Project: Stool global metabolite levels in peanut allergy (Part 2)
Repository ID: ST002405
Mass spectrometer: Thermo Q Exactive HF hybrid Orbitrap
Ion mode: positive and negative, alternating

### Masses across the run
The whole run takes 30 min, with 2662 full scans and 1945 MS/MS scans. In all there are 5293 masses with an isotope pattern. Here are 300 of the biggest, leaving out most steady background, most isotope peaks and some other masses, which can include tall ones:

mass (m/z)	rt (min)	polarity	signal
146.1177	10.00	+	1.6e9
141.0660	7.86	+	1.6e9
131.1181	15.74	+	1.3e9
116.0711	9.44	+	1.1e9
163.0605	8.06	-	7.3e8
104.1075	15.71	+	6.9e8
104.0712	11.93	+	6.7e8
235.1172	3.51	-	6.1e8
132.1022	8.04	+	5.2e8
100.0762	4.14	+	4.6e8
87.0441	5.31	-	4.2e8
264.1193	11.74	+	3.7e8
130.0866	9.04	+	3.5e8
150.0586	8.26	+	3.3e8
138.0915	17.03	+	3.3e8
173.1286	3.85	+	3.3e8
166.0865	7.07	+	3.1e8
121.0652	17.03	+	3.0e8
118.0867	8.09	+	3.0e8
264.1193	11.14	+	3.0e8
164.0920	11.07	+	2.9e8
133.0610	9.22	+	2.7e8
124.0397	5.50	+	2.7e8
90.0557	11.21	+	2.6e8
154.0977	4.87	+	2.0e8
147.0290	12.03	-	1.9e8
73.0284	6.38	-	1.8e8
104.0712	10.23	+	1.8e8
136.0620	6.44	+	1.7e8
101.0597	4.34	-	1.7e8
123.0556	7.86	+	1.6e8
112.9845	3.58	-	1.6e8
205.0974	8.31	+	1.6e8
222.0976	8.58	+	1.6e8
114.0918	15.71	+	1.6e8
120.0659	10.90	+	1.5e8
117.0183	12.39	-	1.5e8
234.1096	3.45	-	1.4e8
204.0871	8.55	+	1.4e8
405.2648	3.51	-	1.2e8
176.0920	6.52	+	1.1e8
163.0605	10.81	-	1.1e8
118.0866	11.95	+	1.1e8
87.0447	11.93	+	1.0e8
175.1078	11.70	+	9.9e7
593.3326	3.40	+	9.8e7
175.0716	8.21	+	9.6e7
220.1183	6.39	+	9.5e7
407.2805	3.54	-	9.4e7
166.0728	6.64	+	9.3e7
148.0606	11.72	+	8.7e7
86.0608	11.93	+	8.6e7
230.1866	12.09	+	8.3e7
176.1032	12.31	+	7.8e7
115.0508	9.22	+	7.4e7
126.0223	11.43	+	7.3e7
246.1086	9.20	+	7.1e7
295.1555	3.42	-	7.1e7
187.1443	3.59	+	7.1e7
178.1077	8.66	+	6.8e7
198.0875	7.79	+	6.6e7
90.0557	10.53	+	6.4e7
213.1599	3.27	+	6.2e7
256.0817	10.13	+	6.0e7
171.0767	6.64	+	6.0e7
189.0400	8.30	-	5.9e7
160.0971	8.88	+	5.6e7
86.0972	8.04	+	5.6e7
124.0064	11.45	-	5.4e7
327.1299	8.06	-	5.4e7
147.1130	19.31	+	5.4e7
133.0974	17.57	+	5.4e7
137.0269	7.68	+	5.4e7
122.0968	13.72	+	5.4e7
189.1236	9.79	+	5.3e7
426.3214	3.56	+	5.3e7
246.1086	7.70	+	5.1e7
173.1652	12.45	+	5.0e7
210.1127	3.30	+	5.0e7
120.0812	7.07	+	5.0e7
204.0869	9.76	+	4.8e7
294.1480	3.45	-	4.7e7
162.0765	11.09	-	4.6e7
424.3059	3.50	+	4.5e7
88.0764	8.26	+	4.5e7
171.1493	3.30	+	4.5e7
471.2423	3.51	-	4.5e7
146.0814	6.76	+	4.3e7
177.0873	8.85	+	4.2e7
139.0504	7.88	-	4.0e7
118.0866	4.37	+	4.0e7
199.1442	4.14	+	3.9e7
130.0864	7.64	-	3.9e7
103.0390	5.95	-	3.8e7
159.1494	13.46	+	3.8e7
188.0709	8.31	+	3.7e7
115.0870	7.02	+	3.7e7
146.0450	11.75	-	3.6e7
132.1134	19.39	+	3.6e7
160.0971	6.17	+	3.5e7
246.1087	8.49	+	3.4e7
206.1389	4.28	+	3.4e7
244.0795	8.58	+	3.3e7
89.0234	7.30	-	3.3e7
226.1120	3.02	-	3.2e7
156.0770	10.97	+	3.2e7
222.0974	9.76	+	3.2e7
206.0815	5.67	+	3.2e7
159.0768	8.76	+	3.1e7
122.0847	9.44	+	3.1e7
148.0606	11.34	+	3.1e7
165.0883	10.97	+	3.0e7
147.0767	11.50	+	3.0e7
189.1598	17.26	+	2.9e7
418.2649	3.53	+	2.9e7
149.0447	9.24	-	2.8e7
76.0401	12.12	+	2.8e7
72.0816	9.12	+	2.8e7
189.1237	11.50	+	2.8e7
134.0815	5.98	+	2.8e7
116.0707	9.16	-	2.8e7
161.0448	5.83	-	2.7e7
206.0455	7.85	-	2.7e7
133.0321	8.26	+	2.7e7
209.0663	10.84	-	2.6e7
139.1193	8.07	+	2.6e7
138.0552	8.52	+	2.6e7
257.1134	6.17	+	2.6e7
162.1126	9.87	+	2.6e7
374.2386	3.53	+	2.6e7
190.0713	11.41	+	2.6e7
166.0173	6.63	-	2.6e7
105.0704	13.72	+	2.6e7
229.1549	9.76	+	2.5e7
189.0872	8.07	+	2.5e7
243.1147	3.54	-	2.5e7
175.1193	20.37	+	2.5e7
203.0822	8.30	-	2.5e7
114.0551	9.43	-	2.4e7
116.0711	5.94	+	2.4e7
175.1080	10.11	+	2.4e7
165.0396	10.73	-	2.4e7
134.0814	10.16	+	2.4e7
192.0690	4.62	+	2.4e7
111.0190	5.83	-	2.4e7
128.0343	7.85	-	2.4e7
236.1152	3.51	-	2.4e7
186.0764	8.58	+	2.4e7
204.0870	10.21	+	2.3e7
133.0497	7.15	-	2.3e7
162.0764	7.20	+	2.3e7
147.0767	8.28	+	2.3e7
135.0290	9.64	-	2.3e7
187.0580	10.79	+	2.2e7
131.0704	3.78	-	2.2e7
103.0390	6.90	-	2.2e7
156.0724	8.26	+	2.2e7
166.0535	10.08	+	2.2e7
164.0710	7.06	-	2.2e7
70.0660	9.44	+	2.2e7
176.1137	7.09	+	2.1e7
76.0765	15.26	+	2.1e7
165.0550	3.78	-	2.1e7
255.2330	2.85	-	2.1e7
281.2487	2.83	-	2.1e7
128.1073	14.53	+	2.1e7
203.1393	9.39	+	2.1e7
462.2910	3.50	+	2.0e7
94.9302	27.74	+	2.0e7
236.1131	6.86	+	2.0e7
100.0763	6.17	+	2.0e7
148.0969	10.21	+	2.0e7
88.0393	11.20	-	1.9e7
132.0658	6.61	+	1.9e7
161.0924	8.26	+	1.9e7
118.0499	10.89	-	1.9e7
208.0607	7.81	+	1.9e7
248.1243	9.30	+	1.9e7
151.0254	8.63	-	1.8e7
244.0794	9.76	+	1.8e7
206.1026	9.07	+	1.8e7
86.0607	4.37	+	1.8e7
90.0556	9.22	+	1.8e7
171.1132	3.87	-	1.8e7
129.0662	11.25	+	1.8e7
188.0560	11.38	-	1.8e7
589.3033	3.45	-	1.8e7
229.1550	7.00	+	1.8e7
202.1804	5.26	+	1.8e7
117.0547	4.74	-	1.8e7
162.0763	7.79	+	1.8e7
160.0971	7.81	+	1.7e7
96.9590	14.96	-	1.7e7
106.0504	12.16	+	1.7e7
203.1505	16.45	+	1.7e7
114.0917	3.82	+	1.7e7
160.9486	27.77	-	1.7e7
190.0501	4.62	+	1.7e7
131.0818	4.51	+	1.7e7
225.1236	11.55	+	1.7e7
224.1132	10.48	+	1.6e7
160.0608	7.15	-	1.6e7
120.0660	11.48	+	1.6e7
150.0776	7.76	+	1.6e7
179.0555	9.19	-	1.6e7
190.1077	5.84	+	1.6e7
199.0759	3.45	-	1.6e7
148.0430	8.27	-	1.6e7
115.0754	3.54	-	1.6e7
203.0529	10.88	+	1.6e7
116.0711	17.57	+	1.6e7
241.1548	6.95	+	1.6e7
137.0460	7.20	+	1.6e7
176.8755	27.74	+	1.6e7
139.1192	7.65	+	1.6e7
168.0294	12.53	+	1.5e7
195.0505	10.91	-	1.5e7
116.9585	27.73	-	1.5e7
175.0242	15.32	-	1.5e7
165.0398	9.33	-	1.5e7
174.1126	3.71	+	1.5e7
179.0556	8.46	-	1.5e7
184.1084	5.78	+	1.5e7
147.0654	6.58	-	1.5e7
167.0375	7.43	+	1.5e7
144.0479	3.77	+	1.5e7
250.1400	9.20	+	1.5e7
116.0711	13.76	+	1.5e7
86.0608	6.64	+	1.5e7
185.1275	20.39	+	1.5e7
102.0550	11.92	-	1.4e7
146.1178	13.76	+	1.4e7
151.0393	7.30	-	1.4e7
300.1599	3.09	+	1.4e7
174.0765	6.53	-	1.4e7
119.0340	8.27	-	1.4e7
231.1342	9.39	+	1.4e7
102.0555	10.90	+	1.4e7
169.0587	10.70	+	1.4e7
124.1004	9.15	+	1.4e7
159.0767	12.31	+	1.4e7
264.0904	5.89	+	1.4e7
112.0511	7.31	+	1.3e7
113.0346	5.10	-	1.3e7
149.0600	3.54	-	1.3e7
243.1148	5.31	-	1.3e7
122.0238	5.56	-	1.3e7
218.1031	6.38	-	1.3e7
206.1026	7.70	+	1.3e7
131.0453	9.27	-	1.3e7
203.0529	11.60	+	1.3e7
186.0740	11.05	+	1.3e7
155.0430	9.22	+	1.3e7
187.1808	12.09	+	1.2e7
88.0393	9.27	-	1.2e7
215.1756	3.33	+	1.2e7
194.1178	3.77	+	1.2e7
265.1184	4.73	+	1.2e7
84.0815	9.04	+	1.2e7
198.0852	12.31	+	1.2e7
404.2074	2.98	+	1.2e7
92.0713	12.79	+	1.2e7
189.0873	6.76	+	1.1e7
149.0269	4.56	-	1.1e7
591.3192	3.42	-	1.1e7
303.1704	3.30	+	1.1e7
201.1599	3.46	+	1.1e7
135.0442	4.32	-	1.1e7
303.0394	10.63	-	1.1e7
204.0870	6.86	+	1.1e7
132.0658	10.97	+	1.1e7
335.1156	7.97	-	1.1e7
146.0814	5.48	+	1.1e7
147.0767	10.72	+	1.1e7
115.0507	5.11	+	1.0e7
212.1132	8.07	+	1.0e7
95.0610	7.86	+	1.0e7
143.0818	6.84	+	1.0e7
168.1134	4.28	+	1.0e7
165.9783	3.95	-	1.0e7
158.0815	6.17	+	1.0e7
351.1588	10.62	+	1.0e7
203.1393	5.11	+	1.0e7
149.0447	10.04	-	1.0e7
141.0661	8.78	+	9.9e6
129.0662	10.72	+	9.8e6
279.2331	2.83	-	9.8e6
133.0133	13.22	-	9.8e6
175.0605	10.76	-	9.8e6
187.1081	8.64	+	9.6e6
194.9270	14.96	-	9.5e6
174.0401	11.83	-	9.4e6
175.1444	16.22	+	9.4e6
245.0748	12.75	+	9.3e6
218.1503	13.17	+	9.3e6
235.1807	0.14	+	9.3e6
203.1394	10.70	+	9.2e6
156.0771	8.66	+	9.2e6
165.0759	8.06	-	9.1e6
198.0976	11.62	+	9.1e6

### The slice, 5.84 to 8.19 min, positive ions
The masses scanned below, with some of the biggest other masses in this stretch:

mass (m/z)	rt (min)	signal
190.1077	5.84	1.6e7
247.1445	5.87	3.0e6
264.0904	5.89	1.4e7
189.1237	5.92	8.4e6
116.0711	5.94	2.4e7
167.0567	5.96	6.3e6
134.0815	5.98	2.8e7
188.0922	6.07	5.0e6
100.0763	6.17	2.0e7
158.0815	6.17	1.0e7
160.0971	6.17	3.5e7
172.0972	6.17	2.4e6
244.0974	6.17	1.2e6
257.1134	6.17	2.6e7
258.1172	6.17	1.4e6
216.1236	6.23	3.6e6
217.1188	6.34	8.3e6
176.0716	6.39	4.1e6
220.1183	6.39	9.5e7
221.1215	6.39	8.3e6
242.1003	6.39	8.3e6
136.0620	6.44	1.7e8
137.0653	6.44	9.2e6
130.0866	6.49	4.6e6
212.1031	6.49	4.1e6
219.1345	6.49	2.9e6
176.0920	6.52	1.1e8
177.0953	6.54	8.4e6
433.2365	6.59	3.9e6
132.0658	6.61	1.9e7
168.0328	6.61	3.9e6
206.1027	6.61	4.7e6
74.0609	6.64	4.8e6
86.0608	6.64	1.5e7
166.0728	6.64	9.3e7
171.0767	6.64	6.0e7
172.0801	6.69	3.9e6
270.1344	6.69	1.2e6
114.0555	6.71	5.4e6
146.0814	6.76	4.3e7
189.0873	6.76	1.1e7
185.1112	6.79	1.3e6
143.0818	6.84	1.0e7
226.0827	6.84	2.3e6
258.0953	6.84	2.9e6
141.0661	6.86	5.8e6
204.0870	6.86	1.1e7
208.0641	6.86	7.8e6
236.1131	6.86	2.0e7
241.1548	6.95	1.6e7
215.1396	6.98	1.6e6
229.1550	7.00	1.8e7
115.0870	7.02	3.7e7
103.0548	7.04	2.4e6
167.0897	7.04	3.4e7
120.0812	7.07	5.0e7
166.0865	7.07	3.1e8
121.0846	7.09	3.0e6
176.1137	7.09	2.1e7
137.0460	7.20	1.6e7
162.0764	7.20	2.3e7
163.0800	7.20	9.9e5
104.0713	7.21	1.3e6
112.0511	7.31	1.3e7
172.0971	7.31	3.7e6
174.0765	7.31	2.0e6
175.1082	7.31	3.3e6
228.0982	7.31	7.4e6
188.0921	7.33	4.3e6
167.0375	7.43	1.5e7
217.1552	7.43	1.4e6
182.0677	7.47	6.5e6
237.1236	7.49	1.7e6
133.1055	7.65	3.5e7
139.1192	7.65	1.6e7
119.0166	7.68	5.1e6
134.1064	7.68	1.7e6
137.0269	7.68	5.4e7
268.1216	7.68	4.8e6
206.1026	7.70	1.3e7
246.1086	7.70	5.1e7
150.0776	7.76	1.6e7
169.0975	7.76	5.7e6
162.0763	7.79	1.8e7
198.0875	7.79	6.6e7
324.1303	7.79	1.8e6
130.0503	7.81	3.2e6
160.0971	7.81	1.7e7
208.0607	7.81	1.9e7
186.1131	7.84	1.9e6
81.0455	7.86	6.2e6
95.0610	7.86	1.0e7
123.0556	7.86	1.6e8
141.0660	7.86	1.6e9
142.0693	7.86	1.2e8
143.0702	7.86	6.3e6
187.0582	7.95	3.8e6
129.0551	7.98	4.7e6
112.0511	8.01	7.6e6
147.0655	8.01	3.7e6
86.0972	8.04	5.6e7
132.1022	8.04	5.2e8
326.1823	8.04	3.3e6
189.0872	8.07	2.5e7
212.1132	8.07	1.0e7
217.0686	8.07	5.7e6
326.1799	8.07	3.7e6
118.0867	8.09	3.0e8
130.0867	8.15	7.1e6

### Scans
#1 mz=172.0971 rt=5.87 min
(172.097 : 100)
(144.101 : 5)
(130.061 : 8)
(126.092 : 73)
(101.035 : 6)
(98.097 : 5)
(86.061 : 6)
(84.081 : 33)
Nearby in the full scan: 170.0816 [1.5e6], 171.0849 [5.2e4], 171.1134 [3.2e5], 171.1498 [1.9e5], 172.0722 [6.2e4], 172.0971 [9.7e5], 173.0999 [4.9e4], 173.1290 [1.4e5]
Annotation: Ion formula C8H14NO3+; adduct and structure open. Likely class: Carboxylic acids and derivatives.
Peak formulas, by exact mass:
  84.081 = C5H10N+ (loss of C3H4O3)
  86.061 = C4H8NO+ (loss of C4H6O2)
  98.097 = C6H12N+ (loss of C2H2O3)
  126.092 = C7H12NO+ (loss of CH2O2)
  144.101 = C7H14NO2+ (loss of CO)
  172.097 = C8H14NO3+ (precursor)

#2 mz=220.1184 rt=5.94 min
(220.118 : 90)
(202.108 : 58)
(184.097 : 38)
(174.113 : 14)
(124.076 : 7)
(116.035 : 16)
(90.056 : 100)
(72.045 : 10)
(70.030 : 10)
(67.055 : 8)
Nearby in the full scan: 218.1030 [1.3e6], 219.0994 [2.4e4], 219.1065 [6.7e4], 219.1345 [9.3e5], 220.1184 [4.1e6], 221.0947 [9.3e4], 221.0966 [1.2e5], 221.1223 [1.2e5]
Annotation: Neutral formula C9H17NO5 ([M+H]+); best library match pantothenic acid, SMILES CC(C)(CO)C(O)C(=O)NCCC(=O)O. Class: Organic oxygen compounds > Organooxygen compounds.
Peak formulas, by exact mass:
  67.055 = C5H7+
  70.030 = C3H4NO+
  72.045 = C3H6NO+
  90.056 = C3H8NO2+
  116.035 = C4H6NO3+ (piece *C(=O)NCCC(=O)O)
  124.076 = C7H10NO+
  174.113 = C8H16NO3+ (loss of CH2O2)
  184.097 = C9H14NO3+ (loss of 2 H2O)
  202.108 = C9H16NO4+ (loss of H2O)
  220.118 = C9H18NO5+ (precursor)

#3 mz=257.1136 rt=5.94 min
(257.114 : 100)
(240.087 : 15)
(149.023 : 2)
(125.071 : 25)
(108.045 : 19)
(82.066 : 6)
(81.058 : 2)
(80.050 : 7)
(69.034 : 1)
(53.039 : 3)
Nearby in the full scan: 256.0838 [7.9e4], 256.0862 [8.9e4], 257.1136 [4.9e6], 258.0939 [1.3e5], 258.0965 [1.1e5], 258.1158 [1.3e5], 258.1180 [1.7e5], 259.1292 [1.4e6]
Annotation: Ion C11H17N2O5+, likely [M+H]+ of C11H16N2O5; structure open.
Peak formulas, by exact mass:
  53.039 = C4H5+
  69.034 = C4H5O+
  80.050 = C5H6N+
  82.066 = C5H8N+
  108.045 = C6H6NO+
  125.071 = C6H9N2O+
  149.023 = C8H5O3+
  240.087 = C11H14NO5+ (loss of NH3)
  257.114 = C11H17N2O5+ (precursor)
Possible structures for C11H16N2O5 [M+H]+ (probability):
  1-(beta-Ribofuranosyl)-1,4-dihydronicotinamide, NC(=O)C1=CN(C2OC(CO)C(O)C2O)C=CC1 (49%)
  something else (51%)

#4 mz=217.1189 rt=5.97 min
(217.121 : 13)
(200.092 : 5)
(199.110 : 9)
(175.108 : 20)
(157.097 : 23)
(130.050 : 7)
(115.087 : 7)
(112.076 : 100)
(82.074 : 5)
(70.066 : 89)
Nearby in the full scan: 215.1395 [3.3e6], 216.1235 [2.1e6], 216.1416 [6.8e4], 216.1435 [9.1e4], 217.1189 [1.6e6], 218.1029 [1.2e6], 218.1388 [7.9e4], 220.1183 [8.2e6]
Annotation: Neutral formula C9H16N2O4 ([M+H]+); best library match 2,5-Bis(acetylamino)pentanoic acid, SMILES CC(=O)NCCCC(NC(C)=O)C(=O)O. (Carboxylic acids and derivatives).
Peak formulas, by exact mass:
  70.066 = C4H8N+
  112.076 = C6H10NO+
  115.087 = C5H11N2O+
  157.097 = C7H13N2O2+ (loss of C2H4O2)
  175.108 = C7H15N2O3+ (loss of C2H2O)
  217.121 = C9H17N2O4+ (precursor)

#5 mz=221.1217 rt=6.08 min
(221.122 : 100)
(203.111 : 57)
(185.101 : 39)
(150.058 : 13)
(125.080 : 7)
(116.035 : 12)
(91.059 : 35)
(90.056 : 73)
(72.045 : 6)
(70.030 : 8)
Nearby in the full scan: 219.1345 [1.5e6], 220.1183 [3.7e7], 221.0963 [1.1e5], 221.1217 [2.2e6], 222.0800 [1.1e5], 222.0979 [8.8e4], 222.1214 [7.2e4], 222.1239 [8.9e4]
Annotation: Ion formula C9H18NO5+; adduct and structure open. What was isolated is the M+1 isotope of that ion.

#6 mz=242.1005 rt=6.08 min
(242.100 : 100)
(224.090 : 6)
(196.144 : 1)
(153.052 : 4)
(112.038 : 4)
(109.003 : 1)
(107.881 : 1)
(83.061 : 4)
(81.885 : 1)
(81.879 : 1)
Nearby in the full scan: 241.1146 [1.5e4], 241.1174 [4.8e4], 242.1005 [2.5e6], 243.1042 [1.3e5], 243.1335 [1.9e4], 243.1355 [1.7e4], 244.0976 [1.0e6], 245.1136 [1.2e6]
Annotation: Comes out with scan 2, and together they fit one molecule, C9H17NO5, as [M+H]+ there and [M+Na]+ here. [M+Na]+ of C9H17NO5, probably pantothenic acid, CC(C)(CO)C(O)C(=O)NCCC(=O)O.
Peak formulas, by exact mass:
  112.038 = C3H7NNaO2+
  153.052 = C6H10NaO3+ (loss of C3H7NO2)
  224.090 = C9H15NNaO4+ (loss of H2O)
  242.100 = C9H17NNaO5+ (precursor)
Possible structures for C9H17NO5 [M+Na]+ (probability):
  pantothenic acid, CC(C)(CO)C(O)C(=O)NCCC(=O)O (83%)
  something else (17%)

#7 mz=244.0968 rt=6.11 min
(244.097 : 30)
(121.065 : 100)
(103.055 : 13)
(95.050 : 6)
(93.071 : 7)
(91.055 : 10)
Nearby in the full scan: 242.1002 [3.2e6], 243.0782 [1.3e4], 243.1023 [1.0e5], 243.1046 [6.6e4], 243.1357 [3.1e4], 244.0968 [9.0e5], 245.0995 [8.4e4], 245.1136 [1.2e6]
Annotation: Tentatively pantothenic acid, CC(C)(CO)C(O)C(=O)NCCC(=O)O (C9H17NO5, [M+Na]+). What was isolated is the M+2 isotope of that ion.

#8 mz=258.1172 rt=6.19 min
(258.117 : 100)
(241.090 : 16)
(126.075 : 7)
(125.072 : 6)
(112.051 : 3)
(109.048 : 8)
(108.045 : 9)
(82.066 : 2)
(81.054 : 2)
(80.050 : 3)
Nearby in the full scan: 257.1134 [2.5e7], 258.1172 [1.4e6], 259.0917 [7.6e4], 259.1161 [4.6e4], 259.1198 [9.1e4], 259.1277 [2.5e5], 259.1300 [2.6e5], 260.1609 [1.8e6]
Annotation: Ion formula C11H17N2O5+; adduct and structure open. What was isolated is the M+1 isotope of that ion.

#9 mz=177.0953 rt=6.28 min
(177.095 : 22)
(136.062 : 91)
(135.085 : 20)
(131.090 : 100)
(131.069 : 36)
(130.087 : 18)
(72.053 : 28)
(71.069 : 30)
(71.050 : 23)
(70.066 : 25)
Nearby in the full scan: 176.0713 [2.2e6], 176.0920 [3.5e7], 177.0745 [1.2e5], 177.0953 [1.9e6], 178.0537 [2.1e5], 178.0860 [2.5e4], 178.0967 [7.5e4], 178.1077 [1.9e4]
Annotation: Ion formula C7H14NO4+; adduct and structure open. What was isolated is the M+1 isotope of that ion.

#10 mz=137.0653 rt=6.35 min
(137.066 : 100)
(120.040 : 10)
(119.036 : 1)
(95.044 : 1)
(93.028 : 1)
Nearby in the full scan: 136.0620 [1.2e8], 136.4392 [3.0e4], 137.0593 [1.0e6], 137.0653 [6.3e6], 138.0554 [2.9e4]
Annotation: Ion formula C5H6N5+; adduct and structure open. What was isolated is the M+1 isotope of that ion.

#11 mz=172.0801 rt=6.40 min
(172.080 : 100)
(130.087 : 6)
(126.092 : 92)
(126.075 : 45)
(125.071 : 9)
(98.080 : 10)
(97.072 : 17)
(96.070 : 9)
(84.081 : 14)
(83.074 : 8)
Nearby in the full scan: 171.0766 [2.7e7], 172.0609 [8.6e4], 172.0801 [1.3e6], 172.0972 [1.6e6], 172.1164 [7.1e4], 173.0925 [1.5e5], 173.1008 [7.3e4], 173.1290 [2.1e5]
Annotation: Ion formula C7H11N2O3+; adduct and structure open. What was isolated is the M+1 isotope of that ion. The spectrum may be mixed.

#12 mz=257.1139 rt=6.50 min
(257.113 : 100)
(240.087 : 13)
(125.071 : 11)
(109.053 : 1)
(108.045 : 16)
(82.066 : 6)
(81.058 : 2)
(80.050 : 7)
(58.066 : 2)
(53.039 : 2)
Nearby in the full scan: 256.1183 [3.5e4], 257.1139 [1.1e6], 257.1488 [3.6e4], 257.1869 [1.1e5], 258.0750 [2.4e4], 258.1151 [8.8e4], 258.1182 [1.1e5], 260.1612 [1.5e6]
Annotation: Ion C11H17N2O5+, likely [M+H]+ of C11H16N2O5; structure open.
Peak formulas, by exact mass:
  53.039 = C4H5+
  58.066 = C3H8N+
  80.050 = C5H6N+
  82.066 = C5H8N+
  108.045 = C6H6NO+
  125.071 = C6H9N2O+
  240.087 = C11H14NO5+ (loss of NH3)
  257.113 = C11H17N2O5+ (precursor)
Possible structures for C11H16N2O5 [M+H]+ (probability):
  1-(beta-Ribofuranosyl)-1,4-dihydronicotinamide, NC(=O)C1=CN(C2OC(CO)C(O)C2O)C=CC1 (49%)
  something else (51%)

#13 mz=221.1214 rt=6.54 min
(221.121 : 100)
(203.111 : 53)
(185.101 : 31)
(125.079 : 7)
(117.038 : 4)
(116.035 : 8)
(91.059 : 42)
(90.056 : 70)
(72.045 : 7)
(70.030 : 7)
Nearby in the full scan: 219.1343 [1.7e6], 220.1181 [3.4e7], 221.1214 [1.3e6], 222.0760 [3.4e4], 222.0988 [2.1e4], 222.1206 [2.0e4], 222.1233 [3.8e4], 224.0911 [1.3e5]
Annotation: Ion formula C9H18NO5+; adduct and structure open. What was isolated is the M+1 isotope of that ion.

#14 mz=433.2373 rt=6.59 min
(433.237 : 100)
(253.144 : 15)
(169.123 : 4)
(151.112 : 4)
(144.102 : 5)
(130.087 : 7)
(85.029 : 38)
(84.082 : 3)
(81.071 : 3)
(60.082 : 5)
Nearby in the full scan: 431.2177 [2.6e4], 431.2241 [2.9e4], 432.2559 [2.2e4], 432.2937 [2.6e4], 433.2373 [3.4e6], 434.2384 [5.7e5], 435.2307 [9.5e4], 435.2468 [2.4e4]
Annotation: Ion C20H37N2O6S+, likely [M+H]+ of C20H36N2O6S; structure open.
Peak formulas, by exact mass:
  60.082 = C3H10N+
  81.071 = C6H9+
  84.082 = C5H10N+
  85.029 = C4H5O2+
  130.087 = C6H12NO2+
  144.102 = C7H14NO2+
  151.112 = C10H15O+
  169.123 = C10H17O2+
  253.144 = C14H21O4+
  433.237 = C20H37N2O6S+ (precursor)
Possible structures for C20H36N2O6S [M+H]+ (probability):
  CCCCCC=CC(CC(=O)OC(CC(=O)[O-])C[N+](C)(C)C)SCC(N)C(=O)O (in silico) (14%)
  CCCCCC=CC(CC(=O)OC(CCC(=O)[O-])[N+](C)(C)C)SCC(N)C(=O)O (in silico) (3%)
  something else (83%)

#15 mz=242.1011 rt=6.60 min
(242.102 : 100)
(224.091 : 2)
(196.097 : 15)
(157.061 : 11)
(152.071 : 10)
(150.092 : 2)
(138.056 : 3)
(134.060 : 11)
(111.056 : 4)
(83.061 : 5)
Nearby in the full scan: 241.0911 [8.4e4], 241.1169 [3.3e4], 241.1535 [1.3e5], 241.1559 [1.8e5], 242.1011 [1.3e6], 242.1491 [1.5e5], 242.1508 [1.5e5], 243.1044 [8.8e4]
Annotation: This mass peaks at the same time as that of scan 2, and the two masses fit one molecule, C9H17NO5, as [M+H]+ there and [M+Na]+ here. The ion is then C9H17NNaO5+.

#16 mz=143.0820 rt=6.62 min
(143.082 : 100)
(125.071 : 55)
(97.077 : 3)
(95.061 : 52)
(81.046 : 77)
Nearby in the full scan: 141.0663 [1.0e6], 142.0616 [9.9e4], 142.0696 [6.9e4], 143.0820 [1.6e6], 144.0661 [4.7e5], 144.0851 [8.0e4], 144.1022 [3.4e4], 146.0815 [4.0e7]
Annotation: Ion C6H11N2O2+, likely [M+H]+ of C6H10N2O2; structure open.
Peak formulas, by exact mass:
  81.046 = C4H5N2+ (loss of C2H6O2)
  95.061 = C5H7N2+ (loss of CH4O2)
  97.077 = C5H9N2+ (loss of CH2O2)
  125.071 = C6H9N2O+ (loss of H2O)
  143.082 = C6H11N2O2+ (precursor)

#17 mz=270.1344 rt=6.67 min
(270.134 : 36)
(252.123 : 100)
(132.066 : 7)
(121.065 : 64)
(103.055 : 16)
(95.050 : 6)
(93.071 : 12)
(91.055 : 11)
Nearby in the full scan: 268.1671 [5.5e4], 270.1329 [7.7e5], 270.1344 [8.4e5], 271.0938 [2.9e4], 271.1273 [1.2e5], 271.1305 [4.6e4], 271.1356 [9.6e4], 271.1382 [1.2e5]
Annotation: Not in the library, but it fragments like 3-hydroxypentanoyl tyramine (CCC(O)CC(=O)NCCc1ccc(O)cc1) offset by +31.9898 = +O2. That gives C13H19NO5 ([M+H]+). The formula is firmer than the structure.
Peak formulas, by exact mass:
  91.055 = C7H7+
  93.071 = C7H9+
  95.050 = C6H7O+
  103.055 = C8H7+
  121.065 = C8H9O+
  132.066 = C5H10NO3+
  252.123 = C13H18NO4+ (loss of H2O)
  270.134 = C13H20NO5+ (precursor)

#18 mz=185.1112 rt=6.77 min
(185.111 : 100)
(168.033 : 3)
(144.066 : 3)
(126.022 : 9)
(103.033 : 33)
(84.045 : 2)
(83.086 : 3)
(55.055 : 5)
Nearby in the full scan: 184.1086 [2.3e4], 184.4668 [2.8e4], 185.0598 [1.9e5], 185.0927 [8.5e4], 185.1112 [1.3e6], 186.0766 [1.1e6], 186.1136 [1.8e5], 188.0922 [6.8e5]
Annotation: Tentative formulas, best first: C9H17N2S+, score 0.19. Small ions: 83.086 C6H11+, 55.055 C4H7+.

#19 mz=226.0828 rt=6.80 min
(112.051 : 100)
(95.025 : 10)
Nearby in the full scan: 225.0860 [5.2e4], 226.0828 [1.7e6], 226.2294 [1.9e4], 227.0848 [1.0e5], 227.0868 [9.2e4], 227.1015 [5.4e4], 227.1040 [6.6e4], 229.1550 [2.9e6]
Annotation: Ion formula C9H12N3O4+; adduct and structure open. Likely class: Diazines.
Peak formulas, by exact mass:
  95.025 = C4H3N2O+
  112.051 = C4H6N3O+
Possible structures for C9H11N3O4 [M+H]+ (probability):
  3'-deoxy-3',4'-didehydro-cytidine, Nc1ccn(C2OC(CO)=CC2O)c(=O)n1 (16%)
  Ancitabine, N=c1ccn2c(n1)OC1C(O)C(CO)OC12 (15%)
  Nc1ccn(C2CC(O)C(C=O)O2)c(=O)n1 (11%)
  something else (58%)

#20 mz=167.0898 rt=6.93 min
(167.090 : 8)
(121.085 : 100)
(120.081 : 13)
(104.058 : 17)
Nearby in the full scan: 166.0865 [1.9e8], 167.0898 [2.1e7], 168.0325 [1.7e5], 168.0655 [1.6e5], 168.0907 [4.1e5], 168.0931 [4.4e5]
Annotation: Ion formula C9H12NO2+; adduct and structure open. What was isolated is the M+1 isotope of that ion.

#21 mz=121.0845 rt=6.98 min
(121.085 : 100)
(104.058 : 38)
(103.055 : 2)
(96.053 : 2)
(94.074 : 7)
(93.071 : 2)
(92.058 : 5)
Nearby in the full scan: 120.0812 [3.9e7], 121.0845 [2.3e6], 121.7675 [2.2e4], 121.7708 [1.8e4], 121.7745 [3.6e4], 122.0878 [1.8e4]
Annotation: Ion formula probably C8H10N+. What was isolated is the M+1 isotope of that ion.

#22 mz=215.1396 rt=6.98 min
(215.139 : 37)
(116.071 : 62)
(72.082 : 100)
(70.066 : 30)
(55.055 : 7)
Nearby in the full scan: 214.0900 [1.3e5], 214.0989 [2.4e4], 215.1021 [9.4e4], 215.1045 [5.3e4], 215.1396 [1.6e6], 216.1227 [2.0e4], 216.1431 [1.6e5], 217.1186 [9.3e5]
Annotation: [M+H]+ of C10H18N2O3; a weak lead is Valylproline, CC(C)C(N)C(=O)N1CCCC1C(=O)O or something close to it. Likely class: Carboxylic acids and derivatives.
Peak formulas, by exact mass:
  55.055 = C4H7+
  70.066 = C4H8N+
  72.082 = C4H10N+
  116.071 = C5H10NO2+ (loss of C5H9NO)
  215.139 = C10H19N2O3+ (precursor)
Possible structures for C10H18N2O3 [M+H]+ (probability):
  Valylproline, CC(C)C(N)C(=O)N1CCCC1C(=O)O (38%)
  something else (62%)

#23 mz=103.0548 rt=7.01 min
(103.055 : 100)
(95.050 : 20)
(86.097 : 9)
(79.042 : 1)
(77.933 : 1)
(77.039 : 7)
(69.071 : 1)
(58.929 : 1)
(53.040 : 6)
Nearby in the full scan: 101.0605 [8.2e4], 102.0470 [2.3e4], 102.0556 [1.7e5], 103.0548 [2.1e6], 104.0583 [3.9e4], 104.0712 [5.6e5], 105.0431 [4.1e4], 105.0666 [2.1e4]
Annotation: Small ions: 77.039 C6H5+.

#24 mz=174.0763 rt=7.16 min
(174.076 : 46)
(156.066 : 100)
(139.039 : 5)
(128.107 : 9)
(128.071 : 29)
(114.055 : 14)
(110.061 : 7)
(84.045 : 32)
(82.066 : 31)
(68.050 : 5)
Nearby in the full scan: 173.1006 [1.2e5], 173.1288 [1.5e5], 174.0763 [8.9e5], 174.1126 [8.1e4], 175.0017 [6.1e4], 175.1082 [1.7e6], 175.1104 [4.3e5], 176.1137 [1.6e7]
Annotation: Ion formula C7H12NO4+; adduct and structure open.
Peak formulas, by exact mass:
  68.050 = C4H6N+
  82.066 = C5H8N+ (loss of C2H4O4)
  84.045 = C4H6NO+ (loss of C3H6O3)
  110.061 = C6H8NO+ (loss of CH2O2 + H2O)
  114.055 = C5H8NO2+ (loss of C2H4O2)
  128.071 = C6H10NO2+ (loss of CH2O2)
  139.039 = C7H7O3+ (loss of H2O + NH3)
  156.066 = C7H10NO3+ (loss of H2O)
  174.076 = C7H12NO4+ (precursor)
Possible structures for C7H11NO4 [M+H]+ (probability):
  1-(2-hydroxyethyl)-5-oxopyrrolidine-2-carboxylic acid, O=C(O)C1CCC(=O)N1CCO (16%)
  4-amino-5,6-dioxoheptanoic acid, CC(=O)C(=O)C(N)CCC(=O)O (4%)
  CC(=O)C(=O)NCCCC(=O)O (in silico) (3%)
  something else (77%)

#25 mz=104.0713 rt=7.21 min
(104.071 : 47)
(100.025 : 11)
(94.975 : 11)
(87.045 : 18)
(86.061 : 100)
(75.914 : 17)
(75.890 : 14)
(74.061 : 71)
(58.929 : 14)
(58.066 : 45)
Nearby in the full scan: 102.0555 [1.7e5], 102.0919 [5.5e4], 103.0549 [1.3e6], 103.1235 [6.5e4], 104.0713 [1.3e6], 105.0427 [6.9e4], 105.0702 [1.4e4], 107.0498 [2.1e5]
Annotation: Ion formula probably C4H10NO2+.
Peak formulas, by exact mass:
  58.066 = C3H8N+ (loss of CH2O2)
  74.061 = C3H8NO+ (loss of CH2O)
  86.061 = C4H8NO+ (loss of H2O)
  87.045 = C4H7O2+ (loss of NH3)
  104.071 = C4H10NO2+ (precursor)

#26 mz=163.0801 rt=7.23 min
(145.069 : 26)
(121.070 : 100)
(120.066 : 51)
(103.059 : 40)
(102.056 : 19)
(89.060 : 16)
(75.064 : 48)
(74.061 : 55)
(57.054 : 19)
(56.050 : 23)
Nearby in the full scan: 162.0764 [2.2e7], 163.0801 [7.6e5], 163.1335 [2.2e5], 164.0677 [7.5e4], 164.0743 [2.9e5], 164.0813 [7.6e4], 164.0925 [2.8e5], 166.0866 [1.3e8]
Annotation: Losses from the precursor: H2O to 145.069, C2H2O to 121.070, C2H4O2 to 103.059. Small ions: 89.060 C4H9O2+. Possible markers: 89.060 (polyethylene glycol unit).

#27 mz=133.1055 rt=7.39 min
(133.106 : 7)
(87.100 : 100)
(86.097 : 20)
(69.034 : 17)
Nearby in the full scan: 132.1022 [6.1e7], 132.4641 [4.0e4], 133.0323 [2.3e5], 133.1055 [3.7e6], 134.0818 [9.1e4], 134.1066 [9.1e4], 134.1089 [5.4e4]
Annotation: Ion formula C6H14NO2+; adduct and structure open. What was isolated is the M+1 isotope of that ion.

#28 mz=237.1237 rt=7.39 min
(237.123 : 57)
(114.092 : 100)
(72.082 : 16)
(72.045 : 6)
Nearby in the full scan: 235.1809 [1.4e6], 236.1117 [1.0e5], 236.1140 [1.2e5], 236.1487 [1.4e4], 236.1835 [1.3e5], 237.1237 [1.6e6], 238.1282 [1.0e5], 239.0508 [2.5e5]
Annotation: Ion C12H17N2O3+, likely [M+H]+ of C12H16N2O3; structure open.
Peak formulas, by exact mass:
  72.045 = C3H6NO+
  72.082 = C4H10N+
  114.092 = C6H12NO+
  237.123 = C12H17N2O3+ (precursor)
Possible structures for C12H16N2O3 [M+H]+ (probability):
  CC(=O)NCCCCOC(=O)c1ccncc1 (in silico) (14%)
  something else (86%)

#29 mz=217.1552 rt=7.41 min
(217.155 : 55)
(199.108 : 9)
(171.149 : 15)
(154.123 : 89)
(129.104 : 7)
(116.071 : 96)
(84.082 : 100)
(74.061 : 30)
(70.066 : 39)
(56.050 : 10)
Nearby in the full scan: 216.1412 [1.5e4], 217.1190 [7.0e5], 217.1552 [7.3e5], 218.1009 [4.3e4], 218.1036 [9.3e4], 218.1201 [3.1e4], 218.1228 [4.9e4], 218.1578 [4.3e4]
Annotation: Ion C10H21N2O3+, likely [M+H]+ of C10H20N2O3; structure open. Likely class: Carboxylic acids and derivatives.
Peak formulas, by exact mass:
  56.050 = C3H6N+
  70.066 = C4H8N+
  74.061 = C3H8NO+
  84.082 = C5H10N+
  116.071 = C5H10NO2+
  154.123 = C9H16NO+ (loss of CH5NO2)
  171.149 = C9H19N2O+ (loss of CH2O2)
  217.155 = C10H21N2O3+ (precursor)

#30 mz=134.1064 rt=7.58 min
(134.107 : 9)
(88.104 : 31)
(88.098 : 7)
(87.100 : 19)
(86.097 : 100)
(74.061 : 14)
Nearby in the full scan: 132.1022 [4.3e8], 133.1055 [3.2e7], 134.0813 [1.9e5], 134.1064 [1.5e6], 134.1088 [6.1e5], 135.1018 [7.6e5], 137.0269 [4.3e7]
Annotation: Small ions: 86.097 C5H12N+, 74.061 C3H8NO+. Possible markers: 86.097 (leucine or isoleucine immonium).

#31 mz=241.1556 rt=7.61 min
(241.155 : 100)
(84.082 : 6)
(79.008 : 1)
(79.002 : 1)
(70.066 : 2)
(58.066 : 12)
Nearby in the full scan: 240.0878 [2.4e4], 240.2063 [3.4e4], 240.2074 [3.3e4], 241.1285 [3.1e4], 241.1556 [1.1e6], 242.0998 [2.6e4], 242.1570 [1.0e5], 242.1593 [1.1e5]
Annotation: Ion formula C12H21N2O3+; adduct and structure open.
Peak formulas, by exact mass:
  58.066 = C3H8N+
  70.066 = C4H8N+
  84.082 = C5H10N+
  241.155 = C12H21N2O3+ (precursor)

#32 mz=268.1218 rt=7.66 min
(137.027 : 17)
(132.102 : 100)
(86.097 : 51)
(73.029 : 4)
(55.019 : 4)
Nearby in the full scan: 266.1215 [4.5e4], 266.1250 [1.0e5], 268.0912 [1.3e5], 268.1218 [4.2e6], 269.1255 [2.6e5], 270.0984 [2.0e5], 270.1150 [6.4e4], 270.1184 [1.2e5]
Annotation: Formula C10H21NO5S ([M+H]+), rings plus double bonds: 1. No structure assigned.
Peak formulas, by exact mass:
  55.019 = C3H3O+
  73.029 = C3H5O2+
  86.097 = C5H12N+
  132.102 = C6H14NO2+
  137.027 = C4H9O3S+

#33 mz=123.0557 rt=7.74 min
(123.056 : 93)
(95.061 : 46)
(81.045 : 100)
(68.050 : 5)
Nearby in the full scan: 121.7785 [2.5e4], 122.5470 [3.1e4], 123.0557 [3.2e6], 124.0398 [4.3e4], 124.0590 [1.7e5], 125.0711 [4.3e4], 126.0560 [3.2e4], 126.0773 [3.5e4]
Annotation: [M+H-H2O]+ of C6H8N2O2, probably imidazole propionate, O=C(O)CCc1c[nH]cn1. Likely class: Azoles.
Peak formulas, by exact mass:
  68.050 = C4H6N+ (loss of C2HNO)
  81.045 = C4H5N2+ (loss of C2H2O)
  95.061 = C5H7N2+ (loss of CO)
  123.056 = C6H7N2O+ (precursor)
Possible structures for C6H8N2O2 [M+H-H2O]+ (probability):
  imidazole propionate, O=C(O)CCc1c[nH]cn1 (81%)
  something else (19%)

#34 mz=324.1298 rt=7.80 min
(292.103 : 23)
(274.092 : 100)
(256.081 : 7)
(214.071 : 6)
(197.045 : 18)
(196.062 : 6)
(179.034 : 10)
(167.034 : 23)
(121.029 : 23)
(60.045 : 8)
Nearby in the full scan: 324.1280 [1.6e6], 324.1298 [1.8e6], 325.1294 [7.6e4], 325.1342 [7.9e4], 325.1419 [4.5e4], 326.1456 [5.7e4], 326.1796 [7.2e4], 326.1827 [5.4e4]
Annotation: [M+H]+ of C12H21NO9; a weak lead is COC1(C(=O)O)CC(O)C(NC(C)=O)C(C(O)C(O)CO)O1 or something close to it. Likely class: Organooxygen compounds.
Peak formulas, by exact mass:
  60.045 = C2H6NO+
  121.029 = C7H5O2+
  167.034 = C8H7O4+
  179.034 = C9H7O4+
  196.062 = C9H10NO4+
  197.045 = C9H9O5+
  214.071 = C9H12NO5+
  256.081 = C11H14NO6+
  274.092 = C11H16NO7+
  292.103 = C11H18NO8+ (loss of CH4O)
Possible structures for C12H21NO9 [M+H]+ (probability):
  COC1(C(=O)O)CC(O)C(NC(C)=O)C(C(O)C(O)CO)O1 (39%)
  COC(CO)C(O)C1OC(O)(C(=O)O)CC(O)C1NC(C)=O (9%)
  COCC(O)C(O)C1OC(O)(C(=O)O)CC(O)C1NC(C)=O (4%)
  something else (48%)

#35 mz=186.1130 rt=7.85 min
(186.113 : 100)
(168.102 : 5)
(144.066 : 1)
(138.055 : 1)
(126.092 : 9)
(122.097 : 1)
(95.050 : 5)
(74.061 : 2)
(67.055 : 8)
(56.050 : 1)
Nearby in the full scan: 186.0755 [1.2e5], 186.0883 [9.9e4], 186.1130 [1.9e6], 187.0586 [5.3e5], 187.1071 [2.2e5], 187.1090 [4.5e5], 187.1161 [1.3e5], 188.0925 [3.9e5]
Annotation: Ion formula C9H16NO3+; adduct and structure open.
Peak formulas, by exact mass:
  56.050 = C3H6N+
  67.055 = C5H7+
  74.061 = C3H8NO+
  95.050 = C6H7O+ (loss of C3H9NO2)
  122.097 = C8H12N+ (loss of CH2O2 + H2O)
  126.092 = C7H12NO+ (loss of C2H4O2)
  138.055 = C7H8NO2+
  144.066 = C6H10NO3+ (loss of C3H6)
  168.102 = C9H14NO2+ (loss of H2O)
  186.113 = C9H16NO3+ (precursor)

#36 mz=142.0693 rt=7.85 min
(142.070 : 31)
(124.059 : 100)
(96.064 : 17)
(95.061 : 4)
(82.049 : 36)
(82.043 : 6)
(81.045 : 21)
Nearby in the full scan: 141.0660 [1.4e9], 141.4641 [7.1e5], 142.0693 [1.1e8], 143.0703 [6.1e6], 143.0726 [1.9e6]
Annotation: Ion formula C6H9N2O2+; adduct and structure open. What was isolated is the M+1 isotope of that ion.

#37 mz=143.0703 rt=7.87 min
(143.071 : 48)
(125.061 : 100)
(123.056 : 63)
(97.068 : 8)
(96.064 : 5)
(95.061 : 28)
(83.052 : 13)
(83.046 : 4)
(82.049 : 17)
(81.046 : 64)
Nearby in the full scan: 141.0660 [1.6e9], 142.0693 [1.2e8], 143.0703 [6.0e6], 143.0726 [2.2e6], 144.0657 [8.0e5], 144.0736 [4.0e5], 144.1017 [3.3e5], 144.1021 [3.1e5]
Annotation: Ion formula probably C7H11O3+. May be an in-source fragment. Much of the strong signal is not assigned to this ion.

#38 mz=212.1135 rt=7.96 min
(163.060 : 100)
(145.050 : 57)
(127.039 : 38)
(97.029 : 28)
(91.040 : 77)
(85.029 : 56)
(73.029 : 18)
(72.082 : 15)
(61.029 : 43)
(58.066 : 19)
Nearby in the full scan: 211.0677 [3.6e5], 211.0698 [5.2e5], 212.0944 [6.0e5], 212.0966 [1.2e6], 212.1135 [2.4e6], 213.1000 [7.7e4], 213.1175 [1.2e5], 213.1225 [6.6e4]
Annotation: [M+NH4]+ of C7H14O6; a weak lead is Methyl beta-galactoside, COC1OC(CO)C(O)C(O)C1O or something close to it. Likely class: Organooxygen compounds.
Peak formulas, by exact mass:
  61.029 = C2H5O2+
  73.029 = C3H5O2+
  85.029 = C4H5O2+
  91.040 = C3H7O3+
  97.029 = C5H5O2+
  127.039 = C6H7O3+
  145.050 = C6H9O4+
  163.060 = C6H11O5+

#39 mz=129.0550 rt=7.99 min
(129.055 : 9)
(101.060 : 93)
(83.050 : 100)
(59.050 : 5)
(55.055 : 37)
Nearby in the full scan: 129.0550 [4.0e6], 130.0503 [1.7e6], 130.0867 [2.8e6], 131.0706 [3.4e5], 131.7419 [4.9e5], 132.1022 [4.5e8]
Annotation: Ion formula C6H9O3+; adduct and structure open. Likely class: Lactones.
Peak formulas, by exact mass:
  55.055 = C4H7+ (loss of C2H2O3)
  59.050 = C3H7O+ (loss of C3H2O2)
  83.050 = C5H7O+ (loss of CH2O2)
  101.060 = C5H9O2+ (loss of CO)
  129.055 = C6H9O3+ (precursor)

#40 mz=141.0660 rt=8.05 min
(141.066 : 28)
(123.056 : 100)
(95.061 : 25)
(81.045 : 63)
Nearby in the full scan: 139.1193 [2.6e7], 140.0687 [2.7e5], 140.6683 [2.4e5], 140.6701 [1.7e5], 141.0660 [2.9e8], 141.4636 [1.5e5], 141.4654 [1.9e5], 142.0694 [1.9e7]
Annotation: This mass peaks at the same time as that of scan 33, and together they fit one molecule, C6H8N2O2, as [M+H-H2O]+ there and [M+H]+ here. Tentatively imidazole propionate, O=C(O)CCc1c[nH]cn1 (C6H8N2O2, [M+H]+). Likely class: Azoles.
Peak formulas, by exact mass:
  81.045 = C4H5N2+ (loss of C2H4O2)
  95.061 = C5H7N2+ (loss of CH2O2)
  123.056 = C6H7N2O+ (loss of H2O)
  141.066 = C6H9N2O2+ (precursor)
Possible structures for C6H8N2O2 [M+H]+ (probability):
  imidazole propionate, O=C(O)CCc1c[nH]cn1 (53%)
  2-(1,2-dihydropyrazin-2-yl)acetic acid, O=C(O)CC1C=NC=CN1 (5%)
  something else (42%)

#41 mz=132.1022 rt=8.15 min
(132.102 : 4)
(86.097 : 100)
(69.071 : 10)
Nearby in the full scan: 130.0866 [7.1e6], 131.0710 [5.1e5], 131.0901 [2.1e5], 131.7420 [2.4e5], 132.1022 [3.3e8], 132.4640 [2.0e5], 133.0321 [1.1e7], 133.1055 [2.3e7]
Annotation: [M+H]+ of C6H13NO2; a weak lead is Isoleucine, CCC(C)C(N)C(=O)O or something close to it. Likely class: Carboxylic acids and derivatives.
Peak formulas, by exact mass:
  69.071 = C5H9+ (loss of CH5NO2)
  86.097 = C5H12N+ (loss of CH2O2)
  132.102 = C6H14NO2+ (precursor)
Possible structures for C6H13NO2 [M+H]+ (probability):
  Isoleucine, CCC(C)C(N)C(=O)O (26%)
  Leucine, CC(C)CC(N)C(=O)O (9%)
  Norleucine, CCCCC(N)C(=O)O (3%)
  something else (62%)

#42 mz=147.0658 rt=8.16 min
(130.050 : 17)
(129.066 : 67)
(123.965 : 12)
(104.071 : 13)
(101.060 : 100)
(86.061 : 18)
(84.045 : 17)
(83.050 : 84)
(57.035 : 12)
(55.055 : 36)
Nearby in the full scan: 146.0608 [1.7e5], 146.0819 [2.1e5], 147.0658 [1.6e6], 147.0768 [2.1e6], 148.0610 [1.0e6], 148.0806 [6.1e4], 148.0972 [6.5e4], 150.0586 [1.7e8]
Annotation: Tentatively 2-Methylglutaric acid, CC(CCC(=O)O)C(=O)O (C6H10O4, [M+H]+). The spectrum may be mixed.
Peak formulas, by exact mass:
  55.055 = C4H7+ (loss of C2H4O4)
  57.035 = C3H5O+ (loss of C3H6O3)
  83.050 = C5H7O+ (loss of CH2O2 + H2O)
  101.060 = C5H9O2+ (loss of CH2O2)
Possible structures for C6H10O4 [M+H]+ (probability):
  2-Methylglutaric acid, CC(CCC(=O)O)C(=O)O (53%)
  something else (47%)

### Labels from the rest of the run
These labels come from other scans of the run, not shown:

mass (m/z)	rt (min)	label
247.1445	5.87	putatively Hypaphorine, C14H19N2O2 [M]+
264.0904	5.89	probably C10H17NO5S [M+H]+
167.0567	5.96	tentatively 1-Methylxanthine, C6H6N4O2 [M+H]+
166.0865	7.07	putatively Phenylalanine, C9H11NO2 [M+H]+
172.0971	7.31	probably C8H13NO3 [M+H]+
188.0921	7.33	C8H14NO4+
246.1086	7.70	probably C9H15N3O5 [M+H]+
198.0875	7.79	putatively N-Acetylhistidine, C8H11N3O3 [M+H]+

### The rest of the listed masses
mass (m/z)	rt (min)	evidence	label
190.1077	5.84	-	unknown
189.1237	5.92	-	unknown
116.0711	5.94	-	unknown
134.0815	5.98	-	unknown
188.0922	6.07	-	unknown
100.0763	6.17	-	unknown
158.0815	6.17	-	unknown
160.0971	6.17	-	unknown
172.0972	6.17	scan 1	C8H14NO3+
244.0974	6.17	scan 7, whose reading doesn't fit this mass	unknown
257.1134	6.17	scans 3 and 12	probably C11H16N2O5 [M+H]+
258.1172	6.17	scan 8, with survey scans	probably an isotope peak of 257.1134
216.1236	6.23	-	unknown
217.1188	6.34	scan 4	putatively 2,5-Bis(acetylamino)pentanoic acid, C9H16N2O4 [M+H]+
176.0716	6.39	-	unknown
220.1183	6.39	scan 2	putatively pantothenic acid, C9H17NO5 [M+H]+
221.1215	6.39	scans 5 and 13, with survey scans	probably an isotope peak of 220.1183
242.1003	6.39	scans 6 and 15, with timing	probably [M+Na]+ of the molecule that gives 220.1183 (putatively pantothenic acid)
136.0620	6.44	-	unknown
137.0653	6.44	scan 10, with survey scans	probably an isotope peak of 136.0620
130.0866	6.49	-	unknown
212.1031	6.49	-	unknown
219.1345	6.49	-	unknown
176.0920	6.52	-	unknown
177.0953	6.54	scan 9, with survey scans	probably an isotope peak of 176.0920
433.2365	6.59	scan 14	probably C20H36N2O6S [M+H]+
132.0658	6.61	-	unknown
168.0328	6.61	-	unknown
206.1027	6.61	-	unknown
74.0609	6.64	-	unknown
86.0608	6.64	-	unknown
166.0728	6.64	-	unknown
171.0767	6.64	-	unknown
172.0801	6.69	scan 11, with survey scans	probably an isotope peak of 171.0767
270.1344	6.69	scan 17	probably C13H19NO5 [M+H]+
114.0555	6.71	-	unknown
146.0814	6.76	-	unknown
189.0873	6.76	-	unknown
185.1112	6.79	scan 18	unknown
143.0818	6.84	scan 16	probably C6H10N2O2 [M+H]+
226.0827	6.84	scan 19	C9H12N3O4+
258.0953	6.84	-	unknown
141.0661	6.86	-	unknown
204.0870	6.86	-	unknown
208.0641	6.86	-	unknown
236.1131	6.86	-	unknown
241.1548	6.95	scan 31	C12H21N2O3+
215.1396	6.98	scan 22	tentatively Valylproline or an isomer, C10H18N2O3 [M+H]+
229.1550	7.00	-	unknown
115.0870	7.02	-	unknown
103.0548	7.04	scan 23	unknown
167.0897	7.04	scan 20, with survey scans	probably an isotope peak of 166.0865
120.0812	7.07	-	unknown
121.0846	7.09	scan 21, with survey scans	probably an isotope peak of 120.0812
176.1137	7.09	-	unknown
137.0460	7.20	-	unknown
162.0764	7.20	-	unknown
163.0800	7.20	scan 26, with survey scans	probably an isotope peak of 162.0764
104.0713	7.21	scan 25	tentatively C4H10NO2+
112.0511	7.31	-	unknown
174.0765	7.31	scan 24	C7H12NO4+
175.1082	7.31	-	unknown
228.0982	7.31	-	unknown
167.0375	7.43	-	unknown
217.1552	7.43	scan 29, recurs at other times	probably C10H20N2O3 [M+H]+ (perhaps background, or a peak's tail)
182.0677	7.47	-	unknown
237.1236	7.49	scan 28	probably C12H16N2O3 [M+H]+
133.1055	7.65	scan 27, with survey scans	probably an isotope peak of 132.1022
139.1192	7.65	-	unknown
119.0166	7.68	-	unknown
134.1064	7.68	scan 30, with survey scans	probably an isotope peak of 132.1022
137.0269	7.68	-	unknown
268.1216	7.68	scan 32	probably C10H21NO5S [M+H]+
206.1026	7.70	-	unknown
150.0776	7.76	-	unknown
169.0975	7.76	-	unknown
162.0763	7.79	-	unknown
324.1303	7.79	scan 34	tentatively COC1(C(=O)O)CC(O)C(NC(C)=O)C(C(O)C(O)CO)O1 or an isomer, C12H21NO9 [M+H]+
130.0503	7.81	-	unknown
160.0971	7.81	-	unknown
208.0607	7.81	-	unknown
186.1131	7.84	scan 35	C9H16NO3+
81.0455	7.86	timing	probably an in-source fragment of the molecule that gives 123.0556 (likely imidazole propionate)
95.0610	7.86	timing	probably an in-source fragment of the molecule that gives 123.0556 (likely imidazole propionate)
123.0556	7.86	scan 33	likely imidazole propionate, C6H8N2O2 [M+H-H2O]+
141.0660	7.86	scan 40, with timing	probably [M+H]+ of the molecule that gives 123.0556 (likely imidazole propionate)
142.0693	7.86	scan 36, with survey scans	probably an isotope peak of 141.0660
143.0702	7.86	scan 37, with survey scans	probably an isotope peak of 141.0660, and not the ion that its scan alone suggests
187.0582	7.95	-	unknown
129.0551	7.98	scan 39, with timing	probably [M+H-H2O]+ of the molecule that gives 147.0655 (tentatively 2-Methylglutaric acid)
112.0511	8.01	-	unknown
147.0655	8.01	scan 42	tentatively 2-Methylglutaric acid, C6H10O4 [M+H]+ (the spectrum may be mixed)
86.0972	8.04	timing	probably an in-source fragment of the molecule that gives 132.1022 (tentatively Isoleucine or an isomer)
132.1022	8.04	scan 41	tentatively Isoleucine or an isomer, C6H13NO2 [M+H]+
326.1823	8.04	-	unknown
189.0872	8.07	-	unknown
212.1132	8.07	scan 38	tentatively Methyl beta-galactoside or an isomer, C7H14O6 [M+NH4]+
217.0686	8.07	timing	probably [M+Na]+ of the molecule that gives 212.1132 (tentatively Methyl beta-galactoside or an isomer)
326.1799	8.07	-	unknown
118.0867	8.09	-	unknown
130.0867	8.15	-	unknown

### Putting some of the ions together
- At 6.39 min, 2 masses probably come from one molecule, putatively pantothenic acid (C9H17NO5): 220.1183 [M+H]+ and 242.1003 [M+Na]+.
- At 7.86 min, 4 masses probably come from one molecule, likely imidazole propionate (C6H8N2O2): 123.0556 [M+H-H2O]+, 141.0660 [M+H]+, 81.0455 fragment and 95.0610 fragment.
- At 8.01 min, 2 masses probably come from one molecule, tentatively 2-Methylglutaric acid (C6H10O4): 147.0655 [M+H]+ and 129.0551 [M+H-H2O]+.
- At 8.04 min, 2 masses probably come from one molecule, tentatively Isoleucine or an isomer (C6H13NO2): 132.1022 [M+H]+ and 86.0972 fragment.
- At 8.07 min, 2 masses probably come from one molecule, tentatively Methyl beta-galactoside or an isomer (C7H14O6): 212.1132 [M+NH4]+ and 217.0686 [M+Na]+.